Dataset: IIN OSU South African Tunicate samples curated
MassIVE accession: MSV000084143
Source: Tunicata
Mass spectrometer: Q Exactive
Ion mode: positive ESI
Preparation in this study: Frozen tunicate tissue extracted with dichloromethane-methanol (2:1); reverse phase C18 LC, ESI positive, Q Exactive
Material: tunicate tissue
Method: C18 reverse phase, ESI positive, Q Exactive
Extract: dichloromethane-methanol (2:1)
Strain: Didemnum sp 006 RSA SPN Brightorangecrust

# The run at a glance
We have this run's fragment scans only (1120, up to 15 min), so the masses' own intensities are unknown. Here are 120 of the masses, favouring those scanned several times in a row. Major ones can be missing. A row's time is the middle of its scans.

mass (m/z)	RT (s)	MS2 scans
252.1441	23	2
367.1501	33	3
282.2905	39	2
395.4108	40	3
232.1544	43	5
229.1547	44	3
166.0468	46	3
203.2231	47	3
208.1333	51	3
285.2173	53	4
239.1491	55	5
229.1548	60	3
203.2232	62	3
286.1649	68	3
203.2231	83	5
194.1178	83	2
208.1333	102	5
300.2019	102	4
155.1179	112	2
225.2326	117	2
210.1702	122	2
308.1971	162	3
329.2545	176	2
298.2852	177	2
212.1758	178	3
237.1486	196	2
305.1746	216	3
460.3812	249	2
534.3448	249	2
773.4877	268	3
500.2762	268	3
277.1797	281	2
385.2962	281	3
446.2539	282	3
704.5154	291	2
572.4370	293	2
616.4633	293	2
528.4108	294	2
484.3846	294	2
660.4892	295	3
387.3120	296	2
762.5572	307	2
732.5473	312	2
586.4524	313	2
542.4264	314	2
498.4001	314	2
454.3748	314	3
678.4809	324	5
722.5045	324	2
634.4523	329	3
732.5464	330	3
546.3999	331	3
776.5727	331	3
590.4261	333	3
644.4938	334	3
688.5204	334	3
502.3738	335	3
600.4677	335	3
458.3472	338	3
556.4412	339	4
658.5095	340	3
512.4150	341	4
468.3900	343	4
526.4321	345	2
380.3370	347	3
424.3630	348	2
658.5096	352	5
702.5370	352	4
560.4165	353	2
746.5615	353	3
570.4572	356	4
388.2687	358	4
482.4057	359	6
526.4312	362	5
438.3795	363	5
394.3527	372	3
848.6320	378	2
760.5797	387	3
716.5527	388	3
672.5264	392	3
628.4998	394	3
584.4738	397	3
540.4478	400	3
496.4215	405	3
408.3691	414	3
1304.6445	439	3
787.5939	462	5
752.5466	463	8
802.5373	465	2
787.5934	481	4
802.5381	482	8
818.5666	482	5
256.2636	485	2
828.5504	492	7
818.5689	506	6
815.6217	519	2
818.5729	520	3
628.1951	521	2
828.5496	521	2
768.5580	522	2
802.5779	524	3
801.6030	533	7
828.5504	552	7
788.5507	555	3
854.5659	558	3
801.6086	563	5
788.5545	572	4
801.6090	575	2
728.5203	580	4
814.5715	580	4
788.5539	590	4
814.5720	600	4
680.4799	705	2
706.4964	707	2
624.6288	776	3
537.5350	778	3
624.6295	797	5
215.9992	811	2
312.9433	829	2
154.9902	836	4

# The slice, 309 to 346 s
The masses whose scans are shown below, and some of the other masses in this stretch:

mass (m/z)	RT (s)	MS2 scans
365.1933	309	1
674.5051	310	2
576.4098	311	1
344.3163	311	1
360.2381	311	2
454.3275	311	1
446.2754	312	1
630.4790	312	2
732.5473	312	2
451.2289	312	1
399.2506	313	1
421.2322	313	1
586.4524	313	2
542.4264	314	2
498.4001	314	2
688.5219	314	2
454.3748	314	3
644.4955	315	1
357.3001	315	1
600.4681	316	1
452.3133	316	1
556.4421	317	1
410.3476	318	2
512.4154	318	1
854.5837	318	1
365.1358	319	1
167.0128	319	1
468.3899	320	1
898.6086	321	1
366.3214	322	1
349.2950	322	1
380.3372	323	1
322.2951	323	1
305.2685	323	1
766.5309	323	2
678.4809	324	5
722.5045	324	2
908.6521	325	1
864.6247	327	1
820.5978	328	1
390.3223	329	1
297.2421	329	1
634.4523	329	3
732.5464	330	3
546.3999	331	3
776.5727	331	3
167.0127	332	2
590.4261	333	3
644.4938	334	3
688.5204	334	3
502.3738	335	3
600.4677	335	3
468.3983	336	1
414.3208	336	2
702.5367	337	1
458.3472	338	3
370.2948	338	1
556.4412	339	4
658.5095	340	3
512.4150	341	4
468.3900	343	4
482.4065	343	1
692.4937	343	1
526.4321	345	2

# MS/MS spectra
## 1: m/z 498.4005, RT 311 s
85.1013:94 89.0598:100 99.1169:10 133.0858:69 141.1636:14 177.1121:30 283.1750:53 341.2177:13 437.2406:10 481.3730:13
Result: Tentatively CCCCCCCCCCCOCCOCCOCCOCCOCCOCCOCCO or a related isomer (C25H52O8, [M+NH4]+). Class: Organooxygen compounds.
Assigned peaks:
85.1013 C6H13+
89.0598 C4H9O2+
99.1169 C7H15+
133.0858 C6H13O3+
141.1636 C10H21+
177.1121 C8H17O4+
283.1750 C12H27O7+
341.2177 C15H33O8+
481.3730 C25H53O8+ loss of NH3

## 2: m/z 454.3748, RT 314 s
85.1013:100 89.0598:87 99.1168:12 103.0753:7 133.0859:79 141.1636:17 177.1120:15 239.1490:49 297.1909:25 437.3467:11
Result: Likely formula C23H48O7 ([M+NH4]+, ion C23H52NO7+). Class: Organooxygen compounds.
Assigned peaks:
85.1013 C6H13+
89.0598 C4H9O2+
99.1168 C7H15+
103.0753 C5H11O2+
133.0859 C6H13O3+
141.1636 C10H21+
177.1120 C8H17O4+
239.1490 C10H23O6+
297.1909 C13H29O7+
437.3467 C23H49O7+ loss of NH3
Candidates for C23H48O7 [M+NH4]+, with the chance of each:
CCCCCCCCCCCOCCOCCOCCOCCOCCOCCO, p=0.10
CCCCCCCCCCOCC(C)OCCOCCOCCOCCOCCO (in silico), p=0.10
not listed, p=0.80

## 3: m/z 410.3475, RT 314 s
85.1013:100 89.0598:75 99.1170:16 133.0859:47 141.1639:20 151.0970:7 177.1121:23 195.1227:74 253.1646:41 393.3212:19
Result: Likely formula C21H44O6 ([M+NH4]+, ion C21H48NO6+). Class: Organooxygen compounds.
Assigned peaks:
85.1013 C6H13+
99.1170 C7H15+
141.1639 C10H21+
151.0970 C6H15O4+
195.1227 C8H19O5+
253.1646 C11H25O6+
393.3212 C21H45O6+ loss of NH3
Candidates for C21H44O6 [M+NH4]+, with the chance of each:
2-[2-[2-[2-(2-undecoxyethoxy)ethoxy]ethoxy]ethoxy]ethanol, CCCCCCCCCCCOCCOCCOCCOCCOCCO, p=0.11
CCCCCCCCCCOCC(C)OCCOCCOCCOCCO (in silico), p=0.06
CCCCCCCCCCOCCCOCCOCCOCCOCCO (in silico), p=0.05
not listed, p=0.78

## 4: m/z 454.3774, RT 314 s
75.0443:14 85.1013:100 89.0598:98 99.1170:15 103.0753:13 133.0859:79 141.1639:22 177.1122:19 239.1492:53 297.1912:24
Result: Likely formula C23H48O7 ([M+NH4]+, ion C23H52NO7+). Class: Organooxygen compounds.
Assigned peaks:
75.0443 C3H7O2+
85.1013 C6H13+
89.0598 C4H9O2+
99.1170 C7H15+
103.0753 C5H11O2+
133.0859 C6H13O3+
141.1639 C10H21+
177.1122 C8H17O4+
239.1492 C10H23O6+
297.1912 C13H29O7+
Candidates for C23H48O7 [M+NH4]+, with the chance of each:
CCCCCCCCCCCOCCOCCOCCOCCOCCOCCO, p=0.10
CCCCCCCCCCOCC(C)OCCOCCOCCOCCOCCO (in silico), p=0.10
not listed, p=0.80

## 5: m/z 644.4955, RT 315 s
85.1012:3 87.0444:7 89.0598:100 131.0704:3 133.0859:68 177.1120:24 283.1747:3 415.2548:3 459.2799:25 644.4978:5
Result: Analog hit: Polidocanol | CCCCCCCCCCCCOCCOCCOCCOCCOCCOCCOCCOCCOCCO | [M+NH4]+ | delta +44.0262 | +C2H4O. 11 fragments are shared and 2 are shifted. Formula C32H66O11, [M+NH4]+. Treat the relationship as a lead only.
Assigned peaks:
85.1012 C6H13+
87.0444 C4H7O2+
89.0598 C4H9O2+
131.0704 C6H11O3+
133.0859 C6H13O3+
177.1120 C8H17O4+
283.1747 C12H27O7+
415.2548 C18H39O10+
459.2799 C20H43O11+
644.4978 precursor

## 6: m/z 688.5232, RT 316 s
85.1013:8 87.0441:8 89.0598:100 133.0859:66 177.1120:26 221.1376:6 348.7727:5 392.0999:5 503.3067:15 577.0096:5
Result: Likely formula C34H70O12 ([M+NH4]+, ion C34H74NO12+). Class: Organooxygen compounds.
Assigned peaks:
85.1013 C6H13+
87.0441 C4H7O2+
89.0598 C4H9O2+
133.0859 C6H13O3+
177.1120 C8H17O4+
221.1376 C10H21O5+
503.3067 C22H47O12+
Candidates for C34H70O12 [M+NH4]+, with the chance of each:
CCCCCCCCCCCCOCCOCCOCCOCCOCCOCCOCCOCCOCCOCCOCCO, p=0.36
CCCCCCCCCCC(C)OCCOCCOCCOCCOCCOCCOCCOCCOCCOCCOCCO (in silico), p=0.04
not listed, p=0.60

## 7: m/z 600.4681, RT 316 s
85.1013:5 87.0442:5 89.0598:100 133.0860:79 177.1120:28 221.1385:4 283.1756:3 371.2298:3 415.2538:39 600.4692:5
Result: Likely Polidocanol, CCCCCCCCCCCCOCCOCCOCCOCCOCCOCCOCCOCCOCCO or a close isomer (C30H62O10, [M+NH4]+). Class: Organooxygen compounds.
Assigned peaks:
85.1013 C6H13+
87.0442 C4H7O2+
89.0598 C4H9O2+
133.0860 C6H13O3+
177.1120 C8H17O4+
221.1385 C10H21O5+
415.2538 C18H39O10+
600.4692 precursor

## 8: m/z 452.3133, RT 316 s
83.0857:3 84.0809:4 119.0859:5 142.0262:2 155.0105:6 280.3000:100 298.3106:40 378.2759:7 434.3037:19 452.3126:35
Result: [M+H]+ of C22H46NO6P. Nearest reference: LPE O-17:1; the fit is partial. (ether lysophosphatidylethanolamine).
Assigned peaks:
84.0809 C5H10N+
155.0105 C3H8O5P+
280.3000 C19H38N+
298.3106 C19H40NO+
378.2759 C19H41NO4P+ loss of C3H6O2
452.3126 precursor

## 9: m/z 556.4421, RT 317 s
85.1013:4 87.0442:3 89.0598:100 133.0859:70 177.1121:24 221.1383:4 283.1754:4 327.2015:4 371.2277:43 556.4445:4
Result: Likely Octaethylene glycol monododecyl ether, CCCCCCCCCCCCOCCOCCOCCOCCOCCOCCOCCOCCO or a close isomer (C28H58O9, [M+NH4]+). Class: Organooxygen compounds.
Assigned peaks:
85.1013 C6H13+
89.0598 C4H9O2+
133.0859 C6H13O3+
177.1121 C8H17O4+
283.1754 C12H27O7+
327.2015 C14H31O8+
371.2277 C16H35O9+
556.4445 precursor

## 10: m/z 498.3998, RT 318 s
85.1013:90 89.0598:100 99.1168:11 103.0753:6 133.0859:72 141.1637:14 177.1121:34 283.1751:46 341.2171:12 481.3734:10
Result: Tentatively CCCCCCCCCCCOCCOCCOCCOCCOCCOCCOCCO or a related isomer (C25H52O8, [M+NH4]+). Class: Organooxygen compounds.
Assigned peaks:
85.1013 C6H13+
89.0598 C4H9O2+
99.1168 C7H15+
103.0753 C5H11O2+
133.0859 C6H13O3+
141.1637 C10H21+
177.1121 C8H17O4+
283.1751 C12H27O7+
341.2171 C15H33O8+
481.3734 C25H53O8+ loss of NH3

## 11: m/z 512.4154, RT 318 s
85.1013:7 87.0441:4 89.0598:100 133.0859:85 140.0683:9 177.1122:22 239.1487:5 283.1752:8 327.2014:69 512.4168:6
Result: Likely formula C26H54O8 ([M+NH4]+, ion C26H58NO8+). Class: Organooxygen compounds.
Assigned peaks:
85.1013 C6H13+
89.0598 C4H9O2+
133.0859 C6H13O3+
177.1122 C8H17O4+
239.1487 C10H23O6+
283.1752 C12H27O7+
327.2014 C14H31O8+
512.4168 precursor

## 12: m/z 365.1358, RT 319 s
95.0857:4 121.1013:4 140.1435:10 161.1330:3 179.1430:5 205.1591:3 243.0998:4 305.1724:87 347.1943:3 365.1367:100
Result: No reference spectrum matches. No confident formula. Small ions: 140.1435 C9H18N+, 95.0857 C7H11+.

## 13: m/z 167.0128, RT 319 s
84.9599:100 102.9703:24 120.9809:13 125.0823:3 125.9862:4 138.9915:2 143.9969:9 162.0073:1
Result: Likely inorganic or metal-containing ion.

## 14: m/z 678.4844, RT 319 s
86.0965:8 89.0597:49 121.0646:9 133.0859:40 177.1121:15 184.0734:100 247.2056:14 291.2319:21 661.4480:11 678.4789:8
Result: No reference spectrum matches. No confident formula. Small ions: 89.0597 C4H9O2+, 86.0965 C5H12N+.

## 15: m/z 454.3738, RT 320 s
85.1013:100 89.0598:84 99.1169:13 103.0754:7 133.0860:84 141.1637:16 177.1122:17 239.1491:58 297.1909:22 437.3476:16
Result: Likely formula C23H48O7 ([M+NH4]+, ion C23H52NO7+). Class: Organooxygen compounds.
Assigned peaks:
85.1013 C6H13+
89.0598 C4H9O2+
99.1169 C7H15+
103.0754 C5H11O2+
133.0860 C6H13O3+
141.1637 C10H21+
177.1122 C8H17O4+
239.1491 C10H23O6+
297.1909 C13H29O7+
437.3476 C23H49O7+ loss of NH3
Candidates for C23H48O7 [M+NH4]+, with the chance of each:
CCCCCCCCCCCOCCOCCOCCOCCOCCOCCO, p=0.10
CCCCCCCCCCOCC(C)OCCOCCOCCOCCOCCO (in silico), p=0.10
not listed, p=0.80

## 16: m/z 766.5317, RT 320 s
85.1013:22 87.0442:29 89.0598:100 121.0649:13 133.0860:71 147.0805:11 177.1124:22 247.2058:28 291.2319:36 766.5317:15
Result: Tentatively CCCCCCCCCc1ccc(OCCOCCOCCOCCOCCOCCOCCOCCOCCOCCOCCOCCO)cc1 or a related isomer (C39H72O13, [M+NH4]+).
Assigned peaks:
85.1013 C6H13+
87.0442 C4H7O2+
89.0598 C4H9O2+
121.0649 C8H9O+
133.0860 C6H13O3+
147.0805 C10H11O+
177.1124 C8H17O4+
247.2058 C17H27O+
291.2319 C19H31O2+
766.5317 precursor
Candidates for C39H72O13 [M+NH4]+, with the chance of each:
CCCCCCCCCc1ccc(OCCOCCOCCOCCOCCOCCOCCOCCOCCOCCOCCOCCO)cc1, p=0.33
CCCCCCC(C)(C)c1ccc(OCCOCCOCCOCCOCCOCCOCCOCCOCCOCCOCCOCCO)cc1, p=0.04
not listed, p=0.63

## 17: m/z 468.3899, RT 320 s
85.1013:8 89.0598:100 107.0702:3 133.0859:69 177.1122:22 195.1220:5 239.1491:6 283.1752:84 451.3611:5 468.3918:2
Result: Likely formula C24H50O7 ([M+NH4]+, ion C24H54NO7+). Class: Organooxygen compounds.
Assigned peaks:
85.1013 C6H13+
195.1220 C8H19O5+
239.1491 C10H23O6+
283.1752 C12H27O7+
451.3611 C24H51O7+ loss of NH3
468.3918 precursor
Candidates for C24H50O7 [M+NH4]+, with the chance of each:
Hexaethylene glycol monododecyl ether, CCCCCCCCCCCCOCCOCCOCCOCCOCCOCCO, p=0.38
CCCCCCCCCCC(C)OCCOCCOCCOCCOCCOCCO (in silico), p=0.05
not listed, p=0.57

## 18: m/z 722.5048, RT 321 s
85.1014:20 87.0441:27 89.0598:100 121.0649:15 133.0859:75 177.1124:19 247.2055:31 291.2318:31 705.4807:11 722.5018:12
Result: Tentatively CCCCCCCCCc1ccc(OCCOCCOCCOCCOCCOCCOCCOCCOCCOCCOCCO)cc1 or a related isomer (C37H68O12, [M+NH4]+). Class: Phenol ethers.
Assigned peaks:
85.1014 C6H13+
87.0441 C4H7O2+
89.0598 C4H9O2+
121.0649 C8H9O+
133.0859 C6H13O3+
177.1124 C8H17O4+
247.2055 C17H27O+
291.2318 C19H31O2+
705.4807 C37H69O12+ loss of NH3
722.5018 precursor
Candidates for C37H68O12 [M+NH4]+, with the chance of each:
CCCCCCCCCc1ccc(OCCOCCOCCOCCOCCOCCOCCOCCOCCOCCOCCO)cc1, p=0.37
CCCCCCC(C)(C)c1ccc(OCCOCCOCCOCCOCCOCCOCCOCCOCCOCCOCCO)cc1, p=0.11
CCC(C)CCC(CC)c1ccc(OCCOCCOCCOCCOCCOCCOCCOCCOCCOCCOCCO)cc1, p=0.06
not listed, p=0.46

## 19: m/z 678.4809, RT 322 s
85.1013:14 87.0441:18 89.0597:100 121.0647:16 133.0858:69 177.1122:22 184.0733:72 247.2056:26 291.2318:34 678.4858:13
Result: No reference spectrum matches. No confident formula. Small ions: 89.0597 C4H9O2+, 87.0441 C4H7O2+, 85.1013 C6H13+.

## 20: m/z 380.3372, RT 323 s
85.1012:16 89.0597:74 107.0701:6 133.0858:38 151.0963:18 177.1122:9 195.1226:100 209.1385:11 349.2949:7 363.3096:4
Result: Tentatively 3,6,9,12-Tetraoxatetracosan-1-ol, CCCCCCCCCCCCOCCOCCOCCOCCO or a related isomer (C20H42O5, [M+NH4]+). Class: Organooxygen compounds.
Assigned peaks:
85.1012 C6H13+
107.0701 C4H11O3+
151.0963 C6H15O4+
195.1226 C8H19O5+
209.1385 C9H21O5+
349.2949 C19H41O5+ loss of CH5N
363.3096 C20H43O5+ loss of NH3

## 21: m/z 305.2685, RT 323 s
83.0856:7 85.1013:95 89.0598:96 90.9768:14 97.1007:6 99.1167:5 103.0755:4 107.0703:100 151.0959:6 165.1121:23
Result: Tentatively 2-[2-(2-undecoxyethoxy)ethoxy]ethanol, CCCCCCCCCCCOCCOCCOCCO or a related isomer (C17H36O4, [M+H]+). Class: Organooxygen compounds.
Assigned peaks:
83.0856 C6H11+
85.1013 C6H13+
97.1007 C7H13+
99.1167 C7H15+
103.0755 C5H11O2+
107.0703 C4H11O3+
151.0959 C6H15O4+
165.1121 C7H17O4+

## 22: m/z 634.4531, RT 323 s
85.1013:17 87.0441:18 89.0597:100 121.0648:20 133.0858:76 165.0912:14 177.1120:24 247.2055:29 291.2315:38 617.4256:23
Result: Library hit: Nonoxynol-9; C33H60O10; [M+NH4]+; C(CCC)CCCCCc1ccc(OCCOCCOCCOCCOCCOCCOCCOCCOCCO)cc1. Class: Benzenoids > Phenol ethers.
Assigned peaks:
85.1013 C6H13+ (piece *CCCCCC)
87.0441 C4H7O2+
89.0597 C4H9O2+ (piece *CCOCCO)
121.0648 C8H9O+
133.0858 C6H13O3+ (piece *CCOCCOCCO)
165.0912 C10H13O2+
177.1120 C8H17O4+ (piece *CCOCCOCCOCCO)
247.2055 C17H27O+ (piece *CCOc1ccc(CCCCCCCCC)cc1)
291.2315 C19H31O2+ (piece *CCOCCOc1ccc(CCCCCCCCC)cc1)
617.4256 C33H61O10+ loss of NH3

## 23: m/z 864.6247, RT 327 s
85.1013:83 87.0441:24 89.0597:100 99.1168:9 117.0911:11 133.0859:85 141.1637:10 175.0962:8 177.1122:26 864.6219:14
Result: Likely formula C42H86O16 ([M+NH4]+, ion C42H90NO16+). Class: Organooxygen compounds.
Assigned peaks:
85.1013 C6H13+
87.0441 C4H7O2+
89.0597 C4H9O2+
99.1168 C7H15+
117.0911 C6H13O2+
133.0859 C6H13O3+
141.1637 C10H21+
175.0962 C8H15O4+
177.1122 C8H17O4+
864.6219 precursor

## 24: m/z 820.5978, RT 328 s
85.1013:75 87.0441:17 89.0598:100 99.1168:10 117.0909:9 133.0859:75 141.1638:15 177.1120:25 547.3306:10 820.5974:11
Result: Tentatively CCCCCCCCCCCCOCCOCCOCCOCCOCCOCCOCCOCCOCCOCCOCCOCCOCCOCCO or a related isomer (C40H82O15, [M+NH4]+). Class: Organooxygen compounds.
Assigned peaks:
85.1013 C6H13+
87.0441 C4H7O2+
89.0598 C4H9O2+
99.1168 C7H15+
117.0909 C6H13O2+
133.0859 C6H13O3+
141.1638 C10H21+
177.1120 C8H17O4+
547.3306 C24H51O13+
820.5974 precursor

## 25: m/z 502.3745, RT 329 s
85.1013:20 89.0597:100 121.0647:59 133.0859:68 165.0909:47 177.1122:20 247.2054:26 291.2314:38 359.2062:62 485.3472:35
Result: Likely formula C27H48O7 ([M+NH4]+, ion C27H52NO7+). Class: Benzene and substituted derivatives.
Assigned peaks:
85.1013 C6H13+
121.0647 C8H9O+
165.0909 C10H13O2+
247.2054 C17H27O+
359.2062 C18H31O7+
485.3472 C27H49O7+ loss of NH3
Candidates for C27H48O7 [M+NH4]+, with the chance of each:
CCCCCCC(C)(C)c1ccc(OCCOCCOCCOCCOCCOCCO)cc1, p=0.21
CCCCCCCCCc1ccc(OCCOCCOCCOCCOCCOCCO)cc1, p=0.14
not listed, p=0.65

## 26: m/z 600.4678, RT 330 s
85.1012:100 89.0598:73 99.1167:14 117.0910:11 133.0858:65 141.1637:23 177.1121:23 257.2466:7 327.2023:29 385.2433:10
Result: Tentatively CCCCCCCCCCOCC(C)OCC(C)OCCOCCOCCOCCOCCOCCOCCO or a related isomer (C30H62O10, [M+NH4]+). Class: Organooxygen compounds.
Assigned peaks:
85.1012 C6H13+
89.0598 C4H9O2+
99.1167 C7H15+
117.0910 C6H13O2+
133.0858 C6H13O3+
141.1637 C10H21+
177.1121 C8H17O4+
257.2466 C16H33O2+
327.2023 C14H31O8+
385.2433 C17H37O9+

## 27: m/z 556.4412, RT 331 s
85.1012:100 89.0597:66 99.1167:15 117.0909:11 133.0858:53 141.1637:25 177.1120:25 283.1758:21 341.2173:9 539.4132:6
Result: Tentatively Octaethylene glycol monododecyl ether, CCCCCCCCCCCCOCCOCCOCCOCCOCCOCCOCCOCCO or a related isomer (C28H58O9, [M+NH4]+). Class: Organooxygen compounds.
Assigned peaks:
85.1012 C6H13+
89.0597 C4H9O2+
99.1167 C7H15+
117.0909 C6H13O2+
133.0858 C6H13O3+
141.1637 C10H21+
177.1120 C8H17O4+
283.1758 C12H27O7+
341.2173 C15H33O8+
539.4132 C28H59O9+ loss of NH3

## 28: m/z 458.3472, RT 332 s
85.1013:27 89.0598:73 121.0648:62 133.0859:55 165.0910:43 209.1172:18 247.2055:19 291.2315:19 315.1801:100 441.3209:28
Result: Likely formula C25H44O6 ([M+NH4]+, ion C25H48NO6+). Class: Benzene and substituted derivatives.
Assigned peaks:
85.1013 C6H13+
121.0648 C8H9O+
165.0910 C10H13O2+
209.1172 C12H17O3+
247.2055 C17H27O+
315.1801 C16H27O6+
441.3209 C25H45O6+ loss of NH3
Candidates for C25H44O6 [M+NH4]+, with the chance of each:
CCCCCCC(C)(C)c1ccc(OCCOCCOCCOCCOCCO)cc1, p=0.28
CCCCCCCCCc1ccc(OCCOCCOCCOCCOCCO)cc1, p=0.14
not listed, p=0.58

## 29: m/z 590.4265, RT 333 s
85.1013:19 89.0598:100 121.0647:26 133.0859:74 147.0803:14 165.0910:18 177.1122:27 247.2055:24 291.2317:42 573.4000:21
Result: Tentatively CCCCCCCCCc1ccc(OCCOCCOCCOCCOCCOCCOCCOCCO)cc1 or a related isomer (C31H56O9, [M+NH4]+). Class: Phenol ethers.
Assigned peaks:
85.1013 C6H13+
121.0647 C8H9O+
147.0803 C10H11O+
165.0910 C10H13O2+
247.2055 C17H27O+
291.2317 C19H31O2+
573.4000 C31H57O9+ loss of NH3
Candidates for C31H56O9 [M+NH4]+, with the chance of each:
CCCCCCCCCc1ccc(OCCOCCOCCOCCOCCOCCOCCOCCO)cc1, p=0.30
CCCCCCC(C)(C)c1ccc(OCCOCCOCCOCCOCCOCCOCCOCCO)cc1, p=0.20
not listed, p=0.50

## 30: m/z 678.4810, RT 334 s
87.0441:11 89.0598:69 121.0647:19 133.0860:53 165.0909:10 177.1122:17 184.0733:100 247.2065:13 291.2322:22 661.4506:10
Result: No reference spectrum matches. No confident formula. Small ions: 133.0860 C6H13O3+, 89.0598 C4H9O2+, 87.0441 C4H7O2+.

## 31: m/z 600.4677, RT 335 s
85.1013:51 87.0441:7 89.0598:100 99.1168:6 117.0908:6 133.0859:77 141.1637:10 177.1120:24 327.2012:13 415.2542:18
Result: Tentatively CCCCCCCCCCOCC(C)OCC(C)OCCOCCOCCOCCOCCOCCOCCO or a related isomer (C30H62O10, [M+NH4]+). Class: Organooxygen compounds.
Assigned peaks:
85.1013 C6H13+
87.0441 C4H7O2+
89.0598 C4H9O2+
99.1168 C7H15+
117.0908 C6H13O2+
133.0859 C6H13O3+
141.1637 C10H21+
177.1120 C8H17O4+
327.2012 C14H31O8+
415.2542 C18H39O10+

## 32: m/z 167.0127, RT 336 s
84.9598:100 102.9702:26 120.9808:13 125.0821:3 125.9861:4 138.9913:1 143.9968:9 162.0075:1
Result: Likely inorganic or metal-containing ion.

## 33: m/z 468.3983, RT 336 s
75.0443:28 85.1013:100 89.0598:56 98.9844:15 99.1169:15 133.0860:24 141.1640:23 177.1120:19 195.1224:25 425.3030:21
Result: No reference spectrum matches. No confident formula. Small ions: 141.1640 C10H21+, 133.0860 C6H13O3+, 99.1169 C7H15+, 89.0598 C4H9O2+, 85.1013 C6H13+, 75.0443 C3H7O2+.

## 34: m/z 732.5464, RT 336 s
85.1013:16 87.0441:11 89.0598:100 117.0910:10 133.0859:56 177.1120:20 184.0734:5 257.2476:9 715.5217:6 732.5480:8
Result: Tentatively CCCCCCCCCCCCOCCOCCOCCOCCOCCOCCOCCOCCOCCOCCOCCOCCO or a related isomer (C36H74O13, [M+NH4]+). Class: Organooxygen compounds.
Assigned peaks:
85.1013 C6H13+
87.0441 C4H7O2+
89.0598 C4H9O2+
117.0910 C6H13O2+
133.0859 C6H13O3+
177.1120 C8H17O4+
257.2476 C16H33O2+
715.5217 C36H75O13+ loss of NH3
732.5480 precursor

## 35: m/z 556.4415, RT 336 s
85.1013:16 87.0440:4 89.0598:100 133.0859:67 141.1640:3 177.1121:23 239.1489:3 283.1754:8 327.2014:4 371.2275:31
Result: Likely Octaethylene glycol monododecyl ether, CCCCCCCCCCCCOCCOCCOCCOCCOCCOCCOCCOCCO or a close isomer (C28H58O9, [M+NH4]+). Class: Organooxygen compounds.
Assigned peaks:
85.1013 C6H13+
87.0440 C4H7O2+
89.0598 C4H9O2+
133.0859 C6H13O3+
177.1121 C8H17O4+
283.1754 C12H27O7+
327.2014 C14H31O8+
371.2275 C16H35O9+

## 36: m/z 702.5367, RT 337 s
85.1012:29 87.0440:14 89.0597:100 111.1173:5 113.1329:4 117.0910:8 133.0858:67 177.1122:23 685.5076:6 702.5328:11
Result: Likely formula C35H72O12 ([M+NH4]+, ion C35H76NO12+). Class: Organooxygen compounds.
Assigned peaks:
85.1012 C6H13+
87.0440 C4H7O2+
89.0597 C4H9O2+
111.1173 C8H15+
113.1329 C8H17+
117.0910 C6H13O2+
133.0858 C6H13O3+
177.1122 C8H17O4+
685.5076 C35H73O12+ loss of NH3
702.5328 precursor
Candidates for C35H72O12 [M+NH4]+, with the chance of each:
CCCCCCCCCCCCCOCCOCCOCCOCCOCCOCCOCCOCCOCCOCCOCCO, p=0.47
CC(C)CCCCCCCCCCOCCOCCOCCOCCOCCOCCOCCOCCOCCOCCOCCO, p=0.04
not listed, p=0.49

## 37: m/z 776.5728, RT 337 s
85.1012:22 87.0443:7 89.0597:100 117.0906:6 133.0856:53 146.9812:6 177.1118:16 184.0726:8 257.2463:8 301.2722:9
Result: Likely formula C38H78O14 ([M+NH4]+, ion C38H82NO14+). Class: Organooxygen compounds.
Assigned peaks:
85.1012 C6H13+
87.0443 C4H7O2+
89.0597 C4H9O2+
117.0906 C6H13O2+
133.0856 C6H13O3+
177.1118 C8H17O4+
257.2463 C16H33O2+
301.2722 C18H37O3+

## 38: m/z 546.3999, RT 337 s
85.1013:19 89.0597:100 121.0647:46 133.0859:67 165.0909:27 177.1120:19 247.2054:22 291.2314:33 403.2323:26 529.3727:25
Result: Tentatively CCCCCCCCCc1ccc(OCCOCCOCCOCCOCCOCCOCCO)cc1 or a related isomer (C29H52O8, [M+NH4]+). Class: Benzene and substituted derivatives.
Assigned peaks:
85.1013 C6H13+
121.0647 C8H9O+
165.0909 C10H13O2+
247.2054 C17H27O+
291.2314 C19H31O2+
403.2323 C20H35O8+
529.3727 C29H53O8+ loss of NH3
Candidates for C29H52O8 [M+NH4]+, with the chance of each:
CCCCCCCCCc1ccc(OCCOCCOCCOCCOCCOCCOCCO)cc1, p=0.22
CCCCCCC(C)(C)c1ccc(OCCOCCOCCOCCOCCOCCOCCO)cc1, p=0.18
not listed, p=0.60

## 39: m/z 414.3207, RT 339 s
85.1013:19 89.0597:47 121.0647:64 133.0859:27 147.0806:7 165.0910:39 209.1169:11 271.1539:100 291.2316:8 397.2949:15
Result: Likely formula C23H40O5 ([M+NH4]+, ion C23H44NO5+).
Assigned peaks:
85.1013 C6H13+
121.0647 C8H9O+
147.0806 C10H11O+
165.0910 C10H13O2+
209.1169 C12H17O3+
271.1539 C14H23O5+
397.2949 C23H41O5+ loss of NH3

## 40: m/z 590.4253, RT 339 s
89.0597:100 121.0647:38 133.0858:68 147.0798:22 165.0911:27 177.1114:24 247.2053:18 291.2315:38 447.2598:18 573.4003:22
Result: Tentatively CCCCCCCCCc1ccc(OCCOCCOCCOCCOCCOCCOCCOCCO)cc1 or a related isomer (C31H56O9, [M+NH4]+). Class: Phenol ethers.
Assigned peaks:
121.0647 C8H9O+
147.0798 C10H11O+
165.0911 C10H13O2+
247.2053 C17H27O+
291.2315 C19H31O2+
447.2598 C22H39O9+
573.4003 C31H57O9+ loss of NH3
Candidates for C31H56O9 [M+NH4]+, with the chance of each:
CCCCCCCCCc1ccc(OCCOCCOCCOCCOCCOCCOCCOCCO)cc1, p=0.30
CCCCCCC(C)(C)c1ccc(OCCOCCOCCOCCOCCOCCOCCOCCO)cc1, p=0.20
not listed, p=0.50

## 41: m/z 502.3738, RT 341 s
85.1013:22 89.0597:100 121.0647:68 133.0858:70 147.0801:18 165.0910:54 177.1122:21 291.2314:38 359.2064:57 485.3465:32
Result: Likely formula C27H48O7 ([M+NH4]+, ion C27H52NO7+). Class: Benzene and substituted derivatives.
Assigned peaks:
85.1013 C6H13+
121.0647 C8H9O+
147.0801 C10H11O+
165.0910 C10H13O2+
359.2064 C18H31O7+
485.3465 C27H49O7+ loss of NH3
Candidates for C27H48O7 [M+NH4]+, with the chance of each:
CCCCCCC(C)(C)c1ccc(OCCOCCOCCOCCOCCOCCO)cc1, p=0.21
CCCCCCCCCc1ccc(OCCOCCOCCOCCOCCOCCO)cc1, p=0.14
not listed, p=0.65

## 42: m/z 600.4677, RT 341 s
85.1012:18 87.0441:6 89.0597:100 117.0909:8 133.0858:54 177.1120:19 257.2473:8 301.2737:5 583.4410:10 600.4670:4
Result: Tentatively CCCCCCCCCCOCC(C)OCC(C)OCCOCCOCCOCCOCCOCCOCCO or a related isomer (C30H62O10, [M+NH4]+). Class: Organooxygen compounds.
Assigned peaks:
85.1012 C6H13+
87.0441 C4H7O2+
89.0597 C4H9O2+
117.0909 C6H13O2+
133.0858 C6H13O3+
177.1120 C8H17O4+
257.2473 C16H33O2+
301.2737 C18H37O3+
583.4410 C30H63O10+ loss of NH3
600.4670 precursor

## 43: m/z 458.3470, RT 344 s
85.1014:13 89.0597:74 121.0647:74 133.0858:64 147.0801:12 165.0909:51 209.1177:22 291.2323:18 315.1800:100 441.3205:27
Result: Likely formula C25H44O6 ([M+NH4]+, ion C25H48NO6+). Class: Benzene and substituted derivatives.
Assigned peaks:
85.1014 C6H13+
121.0647 C8H9O+
147.0801 C10H11O+
165.0909 C10H13O2+
209.1177 C12H17O3+
315.1800 C16H27O6+
441.3205 C25H45O6+ loss of NH3
Candidates for C25H44O6 [M+NH4]+, with the chance of each:
CCCCCCC(C)(C)c1ccc(OCCOCCOCCOCCOCCO)cc1, p=0.28
CCCCCCCCCc1ccc(OCCOCCOCCOCCOCCO)cc1, p=0.14
not listed, p=0.58

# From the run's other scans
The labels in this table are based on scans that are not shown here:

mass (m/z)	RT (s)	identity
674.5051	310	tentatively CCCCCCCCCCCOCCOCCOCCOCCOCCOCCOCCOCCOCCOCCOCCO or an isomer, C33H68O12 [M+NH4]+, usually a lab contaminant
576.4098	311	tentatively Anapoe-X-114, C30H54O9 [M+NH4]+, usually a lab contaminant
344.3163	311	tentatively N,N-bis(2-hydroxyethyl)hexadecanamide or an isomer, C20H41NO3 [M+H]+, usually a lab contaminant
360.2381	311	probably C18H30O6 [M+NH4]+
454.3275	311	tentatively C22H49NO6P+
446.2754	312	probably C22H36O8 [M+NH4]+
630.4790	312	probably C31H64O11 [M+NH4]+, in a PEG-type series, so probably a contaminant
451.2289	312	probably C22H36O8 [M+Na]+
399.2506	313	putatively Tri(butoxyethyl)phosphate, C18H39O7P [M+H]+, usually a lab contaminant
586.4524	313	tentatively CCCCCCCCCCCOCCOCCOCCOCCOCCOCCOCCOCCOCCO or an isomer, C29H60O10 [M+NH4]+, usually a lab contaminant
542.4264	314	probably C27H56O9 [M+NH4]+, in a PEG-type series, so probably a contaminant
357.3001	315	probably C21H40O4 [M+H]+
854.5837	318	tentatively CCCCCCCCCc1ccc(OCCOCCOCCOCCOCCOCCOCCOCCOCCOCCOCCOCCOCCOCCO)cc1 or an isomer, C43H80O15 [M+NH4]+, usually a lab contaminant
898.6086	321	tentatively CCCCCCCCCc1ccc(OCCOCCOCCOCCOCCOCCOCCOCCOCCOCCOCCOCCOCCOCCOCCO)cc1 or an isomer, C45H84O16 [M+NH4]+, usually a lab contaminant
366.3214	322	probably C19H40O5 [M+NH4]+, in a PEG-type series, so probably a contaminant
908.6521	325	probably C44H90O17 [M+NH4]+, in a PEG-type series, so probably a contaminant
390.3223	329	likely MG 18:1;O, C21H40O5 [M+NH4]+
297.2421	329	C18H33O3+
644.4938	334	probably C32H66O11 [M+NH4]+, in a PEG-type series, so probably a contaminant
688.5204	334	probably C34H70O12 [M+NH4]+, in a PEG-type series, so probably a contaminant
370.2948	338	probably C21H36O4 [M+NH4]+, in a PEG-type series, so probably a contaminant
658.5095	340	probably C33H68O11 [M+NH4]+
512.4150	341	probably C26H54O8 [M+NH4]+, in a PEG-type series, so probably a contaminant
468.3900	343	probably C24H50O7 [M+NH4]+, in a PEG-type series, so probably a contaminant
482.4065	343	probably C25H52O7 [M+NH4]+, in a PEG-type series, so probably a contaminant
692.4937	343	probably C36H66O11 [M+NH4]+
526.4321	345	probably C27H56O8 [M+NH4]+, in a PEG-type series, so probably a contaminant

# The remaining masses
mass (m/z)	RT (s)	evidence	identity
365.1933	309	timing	probably [M+Na]+ of the molecule that gives 360.2381 (C18H30O6)
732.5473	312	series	probably an ethoxylated polymer, one of a series 44.026 Da apart in neutral mass
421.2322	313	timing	probably [M+Na]+ of the molecule that gives 399.2506 (putatively Tri(butoxyethyl)phosphate), usually a lab contaminant
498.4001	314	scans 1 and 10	tentatively CCCCCCCCCCCOCCOCCOCCOCCOCCOCCOCCO or an isomer, C25H52O8 [M+NH4]+, usually a lab contaminant
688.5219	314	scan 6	probably C34H70O12 [M+NH4]+, in a PEG-type series, so probably a contaminant
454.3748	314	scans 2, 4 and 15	probably C23H48O7 [M+NH4]+, in a PEG-type series, so probably a contaminant
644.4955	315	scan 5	probably C32H66O11 [M+NH4]+, in a PEG-type series, so probably a contaminant
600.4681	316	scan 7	likely Polidocanol or an isomer, C30H62O10 [M+NH4]+, usually a lab contaminant
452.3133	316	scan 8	tentatively LPE O-17:1 or an isomer, C22H46NO6P [M+H]+
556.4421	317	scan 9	likely Octaethylene glycol monododecyl ether or an isomer, C28H58O9 [M+NH4]+, usually a lab contaminant
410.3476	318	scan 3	probably C21H44O6 [M+NH4]+, in a PEG-type series, so probably a contaminant
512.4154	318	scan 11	probably C26H54O8 [M+NH4]+, in a PEG-type series, so probably a contaminant
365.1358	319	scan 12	no label
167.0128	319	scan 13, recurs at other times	probably an inorganic or metal-containing ion (perhaps background, or a peak's tail)
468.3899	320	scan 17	probably C24H50O7 [M+NH4]+, in a PEG-type series, so probably a contaminant
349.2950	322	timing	probably [M+H]+ of the molecule that gives 366.3214 (C19H40O5), in a PEG-type series, so probably a contaminant
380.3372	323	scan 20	tentatively 3,6,9,12-Tetraoxatetracosan-1-ol or an isomer, C20H42O5 [M+NH4]+, usually a lab contaminant
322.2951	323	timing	probably [M+NH4]+ of the molecule that gives 305.2685 (tentatively 2-[2-(2-undecoxyethoxy)ethoxy]ethanol or an isomer), usually a lab contaminant
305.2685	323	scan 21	tentatively 2-[2-(2-undecoxyethoxy)ethoxy]ethanol or an isomer, C17H36O4 [M+H]+, usually a lab contaminant
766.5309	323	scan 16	tentatively CCCCCCCCCc1ccc(OCCOCCOCCOCCOCCOCCOCCOCCOCCOCCOCCOCCO)cc1 or an isomer, C39H72O13 [M+NH4]+, usually a lab contaminant
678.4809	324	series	probably an ethoxylated polymer, one of a series 44.026 Da apart in neutral mass
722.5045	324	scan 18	tentatively CCCCCCCCCc1ccc(OCCOCCOCCOCCOCCOCCOCCOCCOCCOCCOCCO)cc1 or an isomer, C37H68O12 [M+NH4]+, usually a lab contaminant
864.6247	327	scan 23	probably C42H86O16 [M+NH4]+, in a PEG-type series, so probably a contaminant
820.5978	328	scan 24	tentatively CCCCCCCCCCCCOCCOCCOCCOCCOCCOCCOCCOCCOCCOCCOCCOCCOCCOCCO or an isomer, C40H82O15 [M+NH4]+, usually a lab contaminant
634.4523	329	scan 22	putatively Nonoxynol-9, C33H60O10 [M+NH4]+, usually a lab contaminant
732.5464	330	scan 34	tentatively CCCCCCCCCCCCOCCOCCOCCOCCOCCOCCOCCOCCOCCOCCOCCOCCO or an isomer, C36H74O13 [M+NH4]+, usually a lab contaminant
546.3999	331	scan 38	tentatively CCCCCCCCCc1ccc(OCCOCCOCCOCCOCCOCCOCCO)cc1 or an isomer, C29H52O8 [M+NH4]+, usually a lab contaminant
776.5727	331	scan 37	probably C38H78O14 [M+NH4]+, in a PEG-type series, so probably a contaminant
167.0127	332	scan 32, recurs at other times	probably an inorganic or metal-containing ion (perhaps background, or a peak's tail)
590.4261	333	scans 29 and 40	tentatively CCCCCCCCCc1ccc(OCCOCCOCCOCCOCCOCCOCCOCCO)cc1 or an isomer, C31H56O9 [M+NH4]+, usually a lab contaminant
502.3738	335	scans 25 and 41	probably C27H48O7 [M+NH4]+, in a PEG-type series, so probably a contaminant
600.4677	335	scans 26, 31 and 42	tentatively CCCCCCCCCCOCC(C)OCC(C)OCCOCCOCCOCCOCCOCCOCCO or an isomer, C30H62O10 [M+NH4]+, usually a lab contaminant
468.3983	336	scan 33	no label
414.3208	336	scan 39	probably C23H40O5 [M+NH4]+, in a PEG-type series, so probably a contaminant
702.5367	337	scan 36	probably C35H72O12 [M+NH4]+
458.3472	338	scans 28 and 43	probably C25H44O6 [M+NH4]+, in a PEG-type series, so probably a contaminant
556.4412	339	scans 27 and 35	likely Octaethylene glycol monododecyl ether or an isomer, C28H58O9 [M+NH4]+, usually a lab contaminant

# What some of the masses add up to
- At 311 s, 2 masses probably come from one molecule, C18H30O6: 360.2381 [M+NH4]+ and 365.1933 [M+Na]+.
- At 313 s, 2 masses probably come from one molecule, putatively Tri(butoxyethyl)phosphate (C18H39O7P), usually a lab contaminant: 399.2506 [M+H]+ and 421.2322 [M+Na]+.
- At 322 s, 2 masses probably come from one molecule, C19H40O5, in a PEG-type series, so probably a contaminant: 366.3214 [M+NH4]+ and 349.2950 [M+H]+.
- At 323 s, 2 masses probably come from one molecule, tentatively 2-[2-(2-undecoxyethoxy)ethoxy]ethanol or an isomer (C17H36O4), usually a lab contaminant: 305.2685 [M+H]+ and 322.2951 [M+NH4]+.